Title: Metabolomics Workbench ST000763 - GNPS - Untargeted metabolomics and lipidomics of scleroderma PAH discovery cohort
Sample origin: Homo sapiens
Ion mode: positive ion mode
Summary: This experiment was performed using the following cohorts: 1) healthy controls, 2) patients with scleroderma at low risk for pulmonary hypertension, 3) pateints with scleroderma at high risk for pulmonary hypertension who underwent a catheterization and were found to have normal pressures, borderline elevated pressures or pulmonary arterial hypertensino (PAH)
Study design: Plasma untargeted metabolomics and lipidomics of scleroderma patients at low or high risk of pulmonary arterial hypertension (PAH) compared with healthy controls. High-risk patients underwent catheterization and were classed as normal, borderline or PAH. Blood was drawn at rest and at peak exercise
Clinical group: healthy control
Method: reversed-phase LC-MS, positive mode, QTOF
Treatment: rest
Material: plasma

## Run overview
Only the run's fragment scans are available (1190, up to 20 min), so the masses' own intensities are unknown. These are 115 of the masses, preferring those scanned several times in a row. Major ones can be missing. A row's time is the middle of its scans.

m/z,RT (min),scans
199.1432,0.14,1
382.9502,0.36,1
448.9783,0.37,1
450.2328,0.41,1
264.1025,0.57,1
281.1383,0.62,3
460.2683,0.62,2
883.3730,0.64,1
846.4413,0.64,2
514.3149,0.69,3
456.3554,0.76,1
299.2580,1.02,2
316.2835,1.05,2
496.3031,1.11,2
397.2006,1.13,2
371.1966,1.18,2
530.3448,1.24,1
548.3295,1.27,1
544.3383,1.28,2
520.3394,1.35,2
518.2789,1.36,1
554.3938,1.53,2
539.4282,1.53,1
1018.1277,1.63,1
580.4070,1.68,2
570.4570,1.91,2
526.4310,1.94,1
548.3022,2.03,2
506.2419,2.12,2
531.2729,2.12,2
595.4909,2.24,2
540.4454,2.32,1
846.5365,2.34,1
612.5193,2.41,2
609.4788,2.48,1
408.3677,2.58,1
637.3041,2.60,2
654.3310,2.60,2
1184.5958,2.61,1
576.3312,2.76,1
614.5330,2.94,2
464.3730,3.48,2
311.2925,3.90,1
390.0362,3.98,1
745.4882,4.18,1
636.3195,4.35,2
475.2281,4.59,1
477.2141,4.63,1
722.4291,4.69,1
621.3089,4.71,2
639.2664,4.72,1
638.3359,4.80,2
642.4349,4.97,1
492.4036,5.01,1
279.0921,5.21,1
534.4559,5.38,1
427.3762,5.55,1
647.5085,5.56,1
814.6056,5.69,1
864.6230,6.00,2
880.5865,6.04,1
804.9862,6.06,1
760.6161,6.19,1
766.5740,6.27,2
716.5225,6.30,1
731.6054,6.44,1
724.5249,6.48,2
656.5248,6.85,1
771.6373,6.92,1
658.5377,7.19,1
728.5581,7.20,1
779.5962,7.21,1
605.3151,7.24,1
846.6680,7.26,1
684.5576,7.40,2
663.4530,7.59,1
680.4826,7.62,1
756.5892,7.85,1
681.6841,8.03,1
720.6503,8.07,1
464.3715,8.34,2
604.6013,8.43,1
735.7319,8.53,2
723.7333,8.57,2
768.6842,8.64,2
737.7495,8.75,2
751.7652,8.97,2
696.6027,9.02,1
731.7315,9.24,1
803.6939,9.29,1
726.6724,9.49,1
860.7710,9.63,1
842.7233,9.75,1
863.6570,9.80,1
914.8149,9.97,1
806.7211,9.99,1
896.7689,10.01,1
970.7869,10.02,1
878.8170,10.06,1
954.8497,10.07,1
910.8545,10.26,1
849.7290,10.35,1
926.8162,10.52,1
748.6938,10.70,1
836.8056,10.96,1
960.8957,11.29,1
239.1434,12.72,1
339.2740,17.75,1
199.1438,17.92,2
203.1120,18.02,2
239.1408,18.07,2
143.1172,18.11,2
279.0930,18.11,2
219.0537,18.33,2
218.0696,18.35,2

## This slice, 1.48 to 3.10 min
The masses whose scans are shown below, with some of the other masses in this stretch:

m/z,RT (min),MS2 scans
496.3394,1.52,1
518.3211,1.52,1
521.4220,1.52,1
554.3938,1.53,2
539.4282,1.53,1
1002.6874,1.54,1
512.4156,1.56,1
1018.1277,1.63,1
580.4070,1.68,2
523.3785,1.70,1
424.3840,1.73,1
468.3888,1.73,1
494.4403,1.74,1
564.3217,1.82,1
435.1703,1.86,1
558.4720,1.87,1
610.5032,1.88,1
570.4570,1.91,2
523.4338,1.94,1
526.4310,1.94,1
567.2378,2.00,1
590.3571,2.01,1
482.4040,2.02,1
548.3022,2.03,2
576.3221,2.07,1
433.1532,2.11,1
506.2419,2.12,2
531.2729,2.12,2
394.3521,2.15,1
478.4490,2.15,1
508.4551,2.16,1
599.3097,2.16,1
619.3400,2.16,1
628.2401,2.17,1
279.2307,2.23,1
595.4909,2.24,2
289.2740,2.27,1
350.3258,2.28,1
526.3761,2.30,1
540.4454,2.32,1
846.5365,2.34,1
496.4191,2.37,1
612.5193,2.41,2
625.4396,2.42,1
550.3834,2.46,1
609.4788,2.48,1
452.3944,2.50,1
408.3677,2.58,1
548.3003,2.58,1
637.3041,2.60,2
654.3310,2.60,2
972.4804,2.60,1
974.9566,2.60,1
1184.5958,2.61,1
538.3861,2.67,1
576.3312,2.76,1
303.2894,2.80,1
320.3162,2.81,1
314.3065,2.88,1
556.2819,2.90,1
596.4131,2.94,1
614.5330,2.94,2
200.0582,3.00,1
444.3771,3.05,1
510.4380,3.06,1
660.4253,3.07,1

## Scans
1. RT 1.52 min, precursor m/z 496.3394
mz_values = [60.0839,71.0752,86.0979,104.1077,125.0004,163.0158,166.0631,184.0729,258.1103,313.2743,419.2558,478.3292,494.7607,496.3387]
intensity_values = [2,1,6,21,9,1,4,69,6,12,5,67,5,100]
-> Fragments are those of a lysophosphatidylcholine. Mass fits LPC 16:0, C24H50NO7P, as [M+H]+.
Peaks: 104.1077: C5H14NO+ | 125.0004: C2H6O4P+ | 166.0631: C5H13NO3P+ | 184.0729: C5H15NO4P+ | 258.1103: C8H21NO6P+ | 313.2743: C19H37O3+ | 419.2558: C21H40O6P+ | 478.3292: C24H49NO6P+ loss of H2O | 496.3387: precursor

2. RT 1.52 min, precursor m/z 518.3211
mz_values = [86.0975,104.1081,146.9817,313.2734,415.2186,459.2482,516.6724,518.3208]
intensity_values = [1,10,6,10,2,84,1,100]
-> Elutes with scan 1, and the two masses fit one molecule, C24H50NO7P, as [M+H]+ there and [M+Na]+ here. [M+Na]+ of LPC 16:0, C24H50NO7P; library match, given at the level the spectrum supports. Belongs to lysophosphatidylcholine.
Peaks: 86.0975: C5H12N+ | 104.1081: C5H14NO+ | 146.9817: C2H5NaO4P+ | 313.2734: C19H37O3+ | 459.2482: C21H41NaO7P+ loss of C3H9N | 518.3208: precursor

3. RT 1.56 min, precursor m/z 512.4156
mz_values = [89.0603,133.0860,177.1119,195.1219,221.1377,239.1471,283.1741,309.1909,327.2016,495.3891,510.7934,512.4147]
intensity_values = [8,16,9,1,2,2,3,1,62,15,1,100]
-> Ion C26H58NO8+, likely [M+NH4]+ of C26H54O8; structure open. Estimated probability 0.97. Likely class: Organooxygen compounds.
Possible structures for C26H54O8 [M+NH4]+ (probability): Dodecylheptaglycol, CCCCCCCCCCCCOCCOCCOCCOCCOCCOCCOCCO (0.18) | CCCCCCCCCCC(C)OCCOCCOCCOCCOCCOCCOCCO (in silico) (0.07) | CCCCCCCC(CCCC)OCCOCCOCCOCCOCCOCCOCCO (0.06) | other (0.69)
Peaks: 89.0603: C4H9O2+ | 133.0860: C6H13O3+ | 177.1119: C8H17O4+ | 221.1377: C10H21O5+ | 283.1741: C12H27O7+ | 327.2016: C14H31O8+ | 495.3891: C26H55O8+ loss of NH3 | 512.4147: precursor

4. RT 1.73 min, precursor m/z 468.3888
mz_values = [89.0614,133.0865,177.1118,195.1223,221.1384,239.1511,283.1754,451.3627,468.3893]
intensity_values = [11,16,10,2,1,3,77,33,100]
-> Ion C24H54NO7+, likely [M+NH4]+ of C24H50O7; structure open. Estimated probability 0.98. Likely class: Organooxygen compounds.
Possible structures for C24H50O7 [M+NH4]+ (probability): Hexaethylene glycol monododecyl ether, CCCCCCCCCCCCOCCOCCOCCOCCOCCOCCO (0.45) | CCCCCCCCCCC(C)OCCOCCOCCOCCOCCOCCO (in silico) (0.04) | CCCCCCCC(CCCC)OCCOCCOCCOCCOCCOCCO (0.03) | other (0.48)
Peaks: 283.1754: C12H27O7+ | 451.3627: C24H51O7+ loss of NH3 | 468.3893: precursor

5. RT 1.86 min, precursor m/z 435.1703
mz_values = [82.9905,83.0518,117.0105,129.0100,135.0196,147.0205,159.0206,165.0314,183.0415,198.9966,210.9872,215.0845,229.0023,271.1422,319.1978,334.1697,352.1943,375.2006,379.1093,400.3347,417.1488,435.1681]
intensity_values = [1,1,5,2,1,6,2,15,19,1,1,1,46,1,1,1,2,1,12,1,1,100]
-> Ion C19H33O7P2+, likely [M+H]+ of C19H32O7P2; structure open. Estimated probability 0.94. Likely class: Benzene and substituted derivatives.
Possible structures for C19H32O7P2 [M+H]+ (probability): CC(C)(C)c1ccc(OP2OCC(CO)(COP(O)O)CO2)c(C(C)(C)C)c1 (in silico) (0.20) | other (0.80)
Peaks: 147.0205: C5H8O3P+ | 165.0314: C5H10O4P+ | 229.0023: C5H11O6P2+ | 379.1093: C15H25O7P2+ loss of C4H8 | 435.1681: precursor

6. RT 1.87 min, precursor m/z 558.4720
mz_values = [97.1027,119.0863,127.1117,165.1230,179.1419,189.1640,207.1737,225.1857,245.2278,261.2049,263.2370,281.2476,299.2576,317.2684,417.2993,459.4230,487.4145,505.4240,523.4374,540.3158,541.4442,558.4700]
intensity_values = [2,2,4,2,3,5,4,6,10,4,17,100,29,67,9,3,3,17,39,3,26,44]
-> Tentative composition C32H64NO6+. Estimated probability 0.89.
Peaks: 127.1117: C8H15O+ | 189.1640: C14H21+ | 207.1737: C14H23O+ | 225.1857: C14H25O2+ | 245.2278: C18H29+ | 263.2370: C18H31O+ | 281.2476: C18H33O2+ | 299.2576: C18H35O3+ | 317.2684: C18H37O4+ | 505.4240: C32H57O4+ loss of 2 H2O + NH3 | 523.4374: C32H59O5+ loss of H2O + NH3 | 541.4442: C32H61O6+ loss of NH3 | 558.4700: precursor

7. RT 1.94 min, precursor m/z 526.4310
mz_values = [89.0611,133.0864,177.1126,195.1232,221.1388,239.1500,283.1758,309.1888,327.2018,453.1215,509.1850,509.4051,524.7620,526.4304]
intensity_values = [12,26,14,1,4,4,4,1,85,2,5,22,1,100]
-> Ion C27H60NO8+, likely [M+NH4]+ of C27H56O8; structure open. Estimated probability 0.92. Likely class: Organooxygen compounds.
Peaks: 239.1500: C10H23O6+ | 283.1758: C12H27O7+ | 327.2018: C14H31O8+ | 509.4051: C27H57O8+ loss of NH3 | 526.4304: precursor

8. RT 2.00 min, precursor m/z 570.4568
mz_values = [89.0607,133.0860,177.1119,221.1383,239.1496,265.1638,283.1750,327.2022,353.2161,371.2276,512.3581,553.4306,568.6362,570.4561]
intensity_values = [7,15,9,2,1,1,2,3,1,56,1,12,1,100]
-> Ion C29H64NO9+, likely [M+NH4]+ of C29H60O9; structure open. Estimated probability 0.96. Likely class: Organooxygen compounds.
Possible structures for C29H60O9 [M+NH4]+ (probability): CCCCCCCCCCCC(C)OCCOCCOCCOCCOCCOCCOCCOCCO (0.23) | CCCCCCCCCCCCCOCCOCCOCCOCCOCCOCCOCCOCCO (0.06) | CCCCCCC(CCCCCC)OCCOCCOCCOCCOCCOCCOCCOCCO (in silico) (0.03) | other (0.68)
Peaks: 89.0607: C4H9O2+ | 133.0860: C6H13O3+ | 177.1119: C8H17O4+ | 221.1383: C10H21O5+ | 327.2022: C14H31O8+ | 371.2276: C16H35O9+ | 553.4306: C29H61O9+ loss of NH3 | 570.4561: precursor

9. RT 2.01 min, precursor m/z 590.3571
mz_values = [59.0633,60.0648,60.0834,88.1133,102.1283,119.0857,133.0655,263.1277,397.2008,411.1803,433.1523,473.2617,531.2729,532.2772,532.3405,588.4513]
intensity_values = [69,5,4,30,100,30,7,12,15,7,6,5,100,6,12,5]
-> By mass alone: 119.0857 C9H11+, 102.1283 C6H16N+.

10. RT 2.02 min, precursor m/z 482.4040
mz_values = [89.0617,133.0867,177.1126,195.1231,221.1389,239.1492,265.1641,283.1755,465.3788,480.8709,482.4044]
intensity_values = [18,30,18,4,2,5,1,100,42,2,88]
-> Ion C25H56NO7+, likely [M+NH4]+ of C25H52O7; structure open. Estimated probability 0.94. Likely class: Organooxygen compounds.
Possible structures for C25H52O7 [M+NH4]+ (probability): CCCCCCCCCCCCCOCCOCCOCCOCCOCCOCCO (0.22) | CCCCCCCCCCCC(C)OCCOCCOCCOCCOCCOCCO (in silico) (0.10) | other (0.68)
Peaks: 195.1231: C8H19O5+ | 239.1492: C10H23O6+ | 283.1755: C12H27O7+ | 465.3788: C25H53O7+ loss of NH3 | 482.4044: precursor

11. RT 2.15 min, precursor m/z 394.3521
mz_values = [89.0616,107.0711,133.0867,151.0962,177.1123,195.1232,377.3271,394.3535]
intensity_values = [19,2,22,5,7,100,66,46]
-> Ion C21H48NO5+, likely [M+NH4]+ of C21H44O5; structure open. Estimated probability 0.95. Likely class: Organooxygen compounds.
Possible structures for C21H44O5 [M+NH4]+ (probability): 2-[2-[2-(2-tridecoxyethoxy)ethoxy]ethoxy]ethanol, CCCCCCCCCCCCCOCCOCCOCCOCCO (0.26) | 2-[2-[2-[2-(11-methyldodecoxy)ethoxy]ethoxy]ethoxy]ethanol, CC(C)CCCCCCCCCCOCCOCCOCCOCCO (0.03) | other (0.71)
Peaks: 151.0962: C6H15O4+ | 195.1232: C8H19O5+ | 377.3271: C21H45O5+ loss of NH3 | 394.3535: precursor

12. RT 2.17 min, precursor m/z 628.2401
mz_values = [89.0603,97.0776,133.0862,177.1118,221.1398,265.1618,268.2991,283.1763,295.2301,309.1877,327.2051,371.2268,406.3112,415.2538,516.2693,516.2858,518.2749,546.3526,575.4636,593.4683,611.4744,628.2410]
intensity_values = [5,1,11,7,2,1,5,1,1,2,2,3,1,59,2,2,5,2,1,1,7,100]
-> By mass alone: 133.0862 C6H13O3+, 89.0603 C4H9O2+. Ranked ion formulas (unconfirmed): C33H42NO7S2+, score 0.35.

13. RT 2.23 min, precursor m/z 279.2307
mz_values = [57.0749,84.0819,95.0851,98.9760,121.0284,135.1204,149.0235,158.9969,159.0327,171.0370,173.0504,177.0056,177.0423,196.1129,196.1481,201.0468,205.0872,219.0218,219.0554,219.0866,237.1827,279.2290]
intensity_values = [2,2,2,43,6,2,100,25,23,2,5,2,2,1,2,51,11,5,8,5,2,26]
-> Tentative composition C18H31O2+. May be an in-source fragment. Much of the strong signal is not assigned to this ion.

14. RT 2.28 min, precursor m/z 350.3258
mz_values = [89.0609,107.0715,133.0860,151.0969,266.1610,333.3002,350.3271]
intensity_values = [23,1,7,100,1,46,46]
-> [M+NH4]+ of C19H40O4; a weak lead is 2-[2-(2-tridecoxyethoxy)ethoxy]ethanol, CCCCCCCCCCCCCOCCOCCOCCO or something close to it. Estimated probability 0.51. Likely class: Organooxygen compounds.
Peaks: 151.0969: C6H15O4+ | 333.3002: C19H41O4+ loss of NH3 | 350.3271: precursor

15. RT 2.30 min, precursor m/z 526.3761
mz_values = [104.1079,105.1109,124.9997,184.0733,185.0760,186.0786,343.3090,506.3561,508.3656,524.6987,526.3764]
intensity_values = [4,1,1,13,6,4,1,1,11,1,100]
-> Precursor loses H2O to 508.3656. By mass alone: 104.1079 C5H14NO+.

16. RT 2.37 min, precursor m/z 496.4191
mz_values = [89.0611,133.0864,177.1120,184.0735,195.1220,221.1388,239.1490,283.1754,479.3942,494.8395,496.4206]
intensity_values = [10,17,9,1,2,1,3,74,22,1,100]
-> Ion C26H58NO7+, likely [M+NH4]+ of C26H54O7; structure open. Estimated probability 0.99. Likely class: Organooxygen compounds.
Peaks: 283.1754: C12H27O7+ | 479.3942: C26H55O7+ loss of NH3 | 496.4206: precursor

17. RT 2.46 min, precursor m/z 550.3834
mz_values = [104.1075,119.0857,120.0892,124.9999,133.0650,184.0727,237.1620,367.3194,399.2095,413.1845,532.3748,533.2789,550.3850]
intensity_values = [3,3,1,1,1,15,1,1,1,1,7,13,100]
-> lysophosphatidylcholine; LPC 20:1; C28H56NO7P; [M+H]+.
Peaks: 104.1075: C5H14NO+ | 119.0857: C9H11+ | 124.9999: C2H6O4P+ | 133.0650: C9H9O+ | 184.0727: C5H15NO4P+ | 367.3194: C23H43O3+ | 532.3748: C28H55NO6P+ loss of H2O | 550.3850: precursor

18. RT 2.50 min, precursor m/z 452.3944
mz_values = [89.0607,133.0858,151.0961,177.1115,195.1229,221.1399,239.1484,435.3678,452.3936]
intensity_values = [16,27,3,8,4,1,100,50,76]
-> Ion C24H54NO6+, likely [M+NH4]+ of C24H50O6; structure open. Estimated probability 0.98. Likely class: Organooxygen compounds.
Possible structures for C24H50O6 [M+NH4]+ (probability): CCCCCCCCCCCCCCOCCOCCOCCOCCOCCO (0.43) | CCCCCCCCCCCCC(C)OCCOCCOCCOCCOCCO (in silico) (0.05) | other (0.52)
Peaks: 239.1484: C10H23O6+ | 435.3678: C24H51O6+ loss of NH3 | 452.3936: precursor

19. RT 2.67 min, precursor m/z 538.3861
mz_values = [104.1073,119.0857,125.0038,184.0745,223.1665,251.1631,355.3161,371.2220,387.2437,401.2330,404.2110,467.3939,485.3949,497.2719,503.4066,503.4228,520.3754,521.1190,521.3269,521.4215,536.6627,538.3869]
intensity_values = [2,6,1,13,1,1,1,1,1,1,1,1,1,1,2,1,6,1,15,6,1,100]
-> lysophosphatidylcholine; LPC 19:0; C27H56NO7P; [M+H]+.
Peaks: 104.1073: C5H14NO+ | 119.0857: C9H11+ | 184.0745: C5H15NO4P+ | 371.2220: C16H36O7P+ | 520.3754: C27H55NO6P+ loss of H2O | 538.3869: precursor

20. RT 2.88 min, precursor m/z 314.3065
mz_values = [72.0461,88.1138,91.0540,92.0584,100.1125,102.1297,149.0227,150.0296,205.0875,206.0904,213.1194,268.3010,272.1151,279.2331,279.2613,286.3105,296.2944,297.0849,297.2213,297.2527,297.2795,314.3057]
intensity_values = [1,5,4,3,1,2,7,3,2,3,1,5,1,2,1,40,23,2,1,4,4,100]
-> Ion C19H40NO2+, likely [M+H]+ of C19H39NO2; structure open. Estimated probability 0.81.
Possible structures for C19H39NO2 [M+H]+ (probability): N-(1-hydroxyoctadecan-2-yl)formamide, CCCCCCCCCCCCCCCCC(CO)NC=O (0.16) | other (0.84)
Peaks: 91.0540: C7H7+ | 268.3010: C18H38N+ loss of CH2O2 | 286.3105: C18H40NO+ loss of CO | 296.2944: C19H38NO+ loss of H2O | 297.2795: C19H37O2+ loss of NH3 | 314.3057: precursor

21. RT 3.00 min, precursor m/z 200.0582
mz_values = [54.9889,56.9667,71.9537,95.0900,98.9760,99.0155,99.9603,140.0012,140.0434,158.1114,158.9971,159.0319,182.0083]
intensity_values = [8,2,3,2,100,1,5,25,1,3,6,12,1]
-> Reads as calcium adduct ion (CaC7H14NO3+). Estimated probability 0.58.

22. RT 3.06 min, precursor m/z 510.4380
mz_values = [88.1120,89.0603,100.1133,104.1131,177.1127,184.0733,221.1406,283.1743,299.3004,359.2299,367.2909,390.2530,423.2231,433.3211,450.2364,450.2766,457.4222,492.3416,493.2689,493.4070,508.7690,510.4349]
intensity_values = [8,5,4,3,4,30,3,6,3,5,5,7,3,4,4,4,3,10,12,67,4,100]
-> By mass alone: 89.0603 C4H9O2+, 88.1120 C5H14N+.

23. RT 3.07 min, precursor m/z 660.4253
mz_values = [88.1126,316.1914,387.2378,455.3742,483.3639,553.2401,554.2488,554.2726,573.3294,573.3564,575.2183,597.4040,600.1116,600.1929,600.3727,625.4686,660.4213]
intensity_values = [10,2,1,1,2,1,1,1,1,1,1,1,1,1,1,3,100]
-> By mass alone: 88.1126 C5H14N+. Ranked ion formulas (unconfirmed): C41H58NO6+, score 0.20.

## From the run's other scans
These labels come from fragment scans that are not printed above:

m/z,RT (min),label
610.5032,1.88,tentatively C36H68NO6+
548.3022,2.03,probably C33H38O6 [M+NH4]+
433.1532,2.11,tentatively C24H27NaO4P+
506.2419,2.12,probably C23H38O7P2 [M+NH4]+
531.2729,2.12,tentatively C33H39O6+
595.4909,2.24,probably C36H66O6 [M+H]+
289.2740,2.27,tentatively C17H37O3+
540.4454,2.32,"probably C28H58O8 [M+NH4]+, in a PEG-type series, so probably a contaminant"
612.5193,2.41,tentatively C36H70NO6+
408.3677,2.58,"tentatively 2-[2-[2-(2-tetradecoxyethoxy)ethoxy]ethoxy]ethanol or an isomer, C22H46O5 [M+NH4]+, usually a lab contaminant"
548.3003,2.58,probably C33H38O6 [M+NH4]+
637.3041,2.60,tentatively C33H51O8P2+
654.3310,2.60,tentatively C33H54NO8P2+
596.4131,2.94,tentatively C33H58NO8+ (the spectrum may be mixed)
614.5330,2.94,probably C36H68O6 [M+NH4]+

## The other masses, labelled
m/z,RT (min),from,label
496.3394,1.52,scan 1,"LPC 16:0, C24H50NO7P [M+H]+"
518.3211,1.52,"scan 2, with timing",probably [M+Na]+ of the molecule that gives 496.3394 (LPC 16:0)
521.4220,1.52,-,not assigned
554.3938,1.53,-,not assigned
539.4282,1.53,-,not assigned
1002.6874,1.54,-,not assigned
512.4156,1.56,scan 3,probably C26H54O8 [M+NH4]+
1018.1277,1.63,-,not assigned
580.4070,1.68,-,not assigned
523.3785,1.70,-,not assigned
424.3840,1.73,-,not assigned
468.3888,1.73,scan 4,probably C24H50O7 [M+NH4]+
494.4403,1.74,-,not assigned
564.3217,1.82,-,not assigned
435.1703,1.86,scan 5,probably C19H32O7P2 [M+H]+
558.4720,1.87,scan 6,tentatively C32H64NO6+
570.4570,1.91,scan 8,probably C29H60O9 [M+NH4]+
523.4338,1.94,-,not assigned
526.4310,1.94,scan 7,probably C27H56O8 [M+NH4]+
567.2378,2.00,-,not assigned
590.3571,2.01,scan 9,not assigned
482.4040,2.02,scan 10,probably C25H52O7 [M+NH4]+
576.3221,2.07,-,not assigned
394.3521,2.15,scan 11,probably C21H44O5 [M+NH4]+
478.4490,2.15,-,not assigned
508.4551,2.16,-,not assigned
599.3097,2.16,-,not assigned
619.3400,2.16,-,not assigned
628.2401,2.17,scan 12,not assigned
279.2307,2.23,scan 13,tentatively C18H31O2+ (the spectrum may be mixed)
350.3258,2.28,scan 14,"tentatively 2-[2-(2-tridecoxyethoxy)ethoxy]ethanol or an isomer, C19H40O4 [M+NH4]+, usually a lab contaminant"
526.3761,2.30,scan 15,not assigned
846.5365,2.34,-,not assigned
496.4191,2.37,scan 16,"probably C26H54O7 [M+NH4]+, in a PEG-type series, so probably a contaminant"
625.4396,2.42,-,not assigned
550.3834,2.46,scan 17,"LPC 20:1, C28H56NO7P [M+H]+"
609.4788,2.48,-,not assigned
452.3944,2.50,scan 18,"probably C24H50O6 [M+NH4]+, in a PEG-type series, so probably a contaminant"
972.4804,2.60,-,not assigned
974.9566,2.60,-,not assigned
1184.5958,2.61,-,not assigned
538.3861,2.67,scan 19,"LPC 19:0, C27H56NO7P [M+H]+"
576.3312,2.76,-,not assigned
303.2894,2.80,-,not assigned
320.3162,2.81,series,"probably a PEG-type polymer or detergent, one of a series 44.026 Da apart in neutral mass"
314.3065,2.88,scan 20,probably C19H39NO2 [M+H]+
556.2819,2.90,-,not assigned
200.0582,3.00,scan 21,probably a calcium adduct ion
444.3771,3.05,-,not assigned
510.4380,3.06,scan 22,not assigned
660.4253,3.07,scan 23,not assigned

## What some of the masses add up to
- At 1.52 min, 2 masses probably come from one molecule, LPC 16:0 (C24H50NO7P): 496.3394 [M+H]+ and 518.3211 [M+Na]+.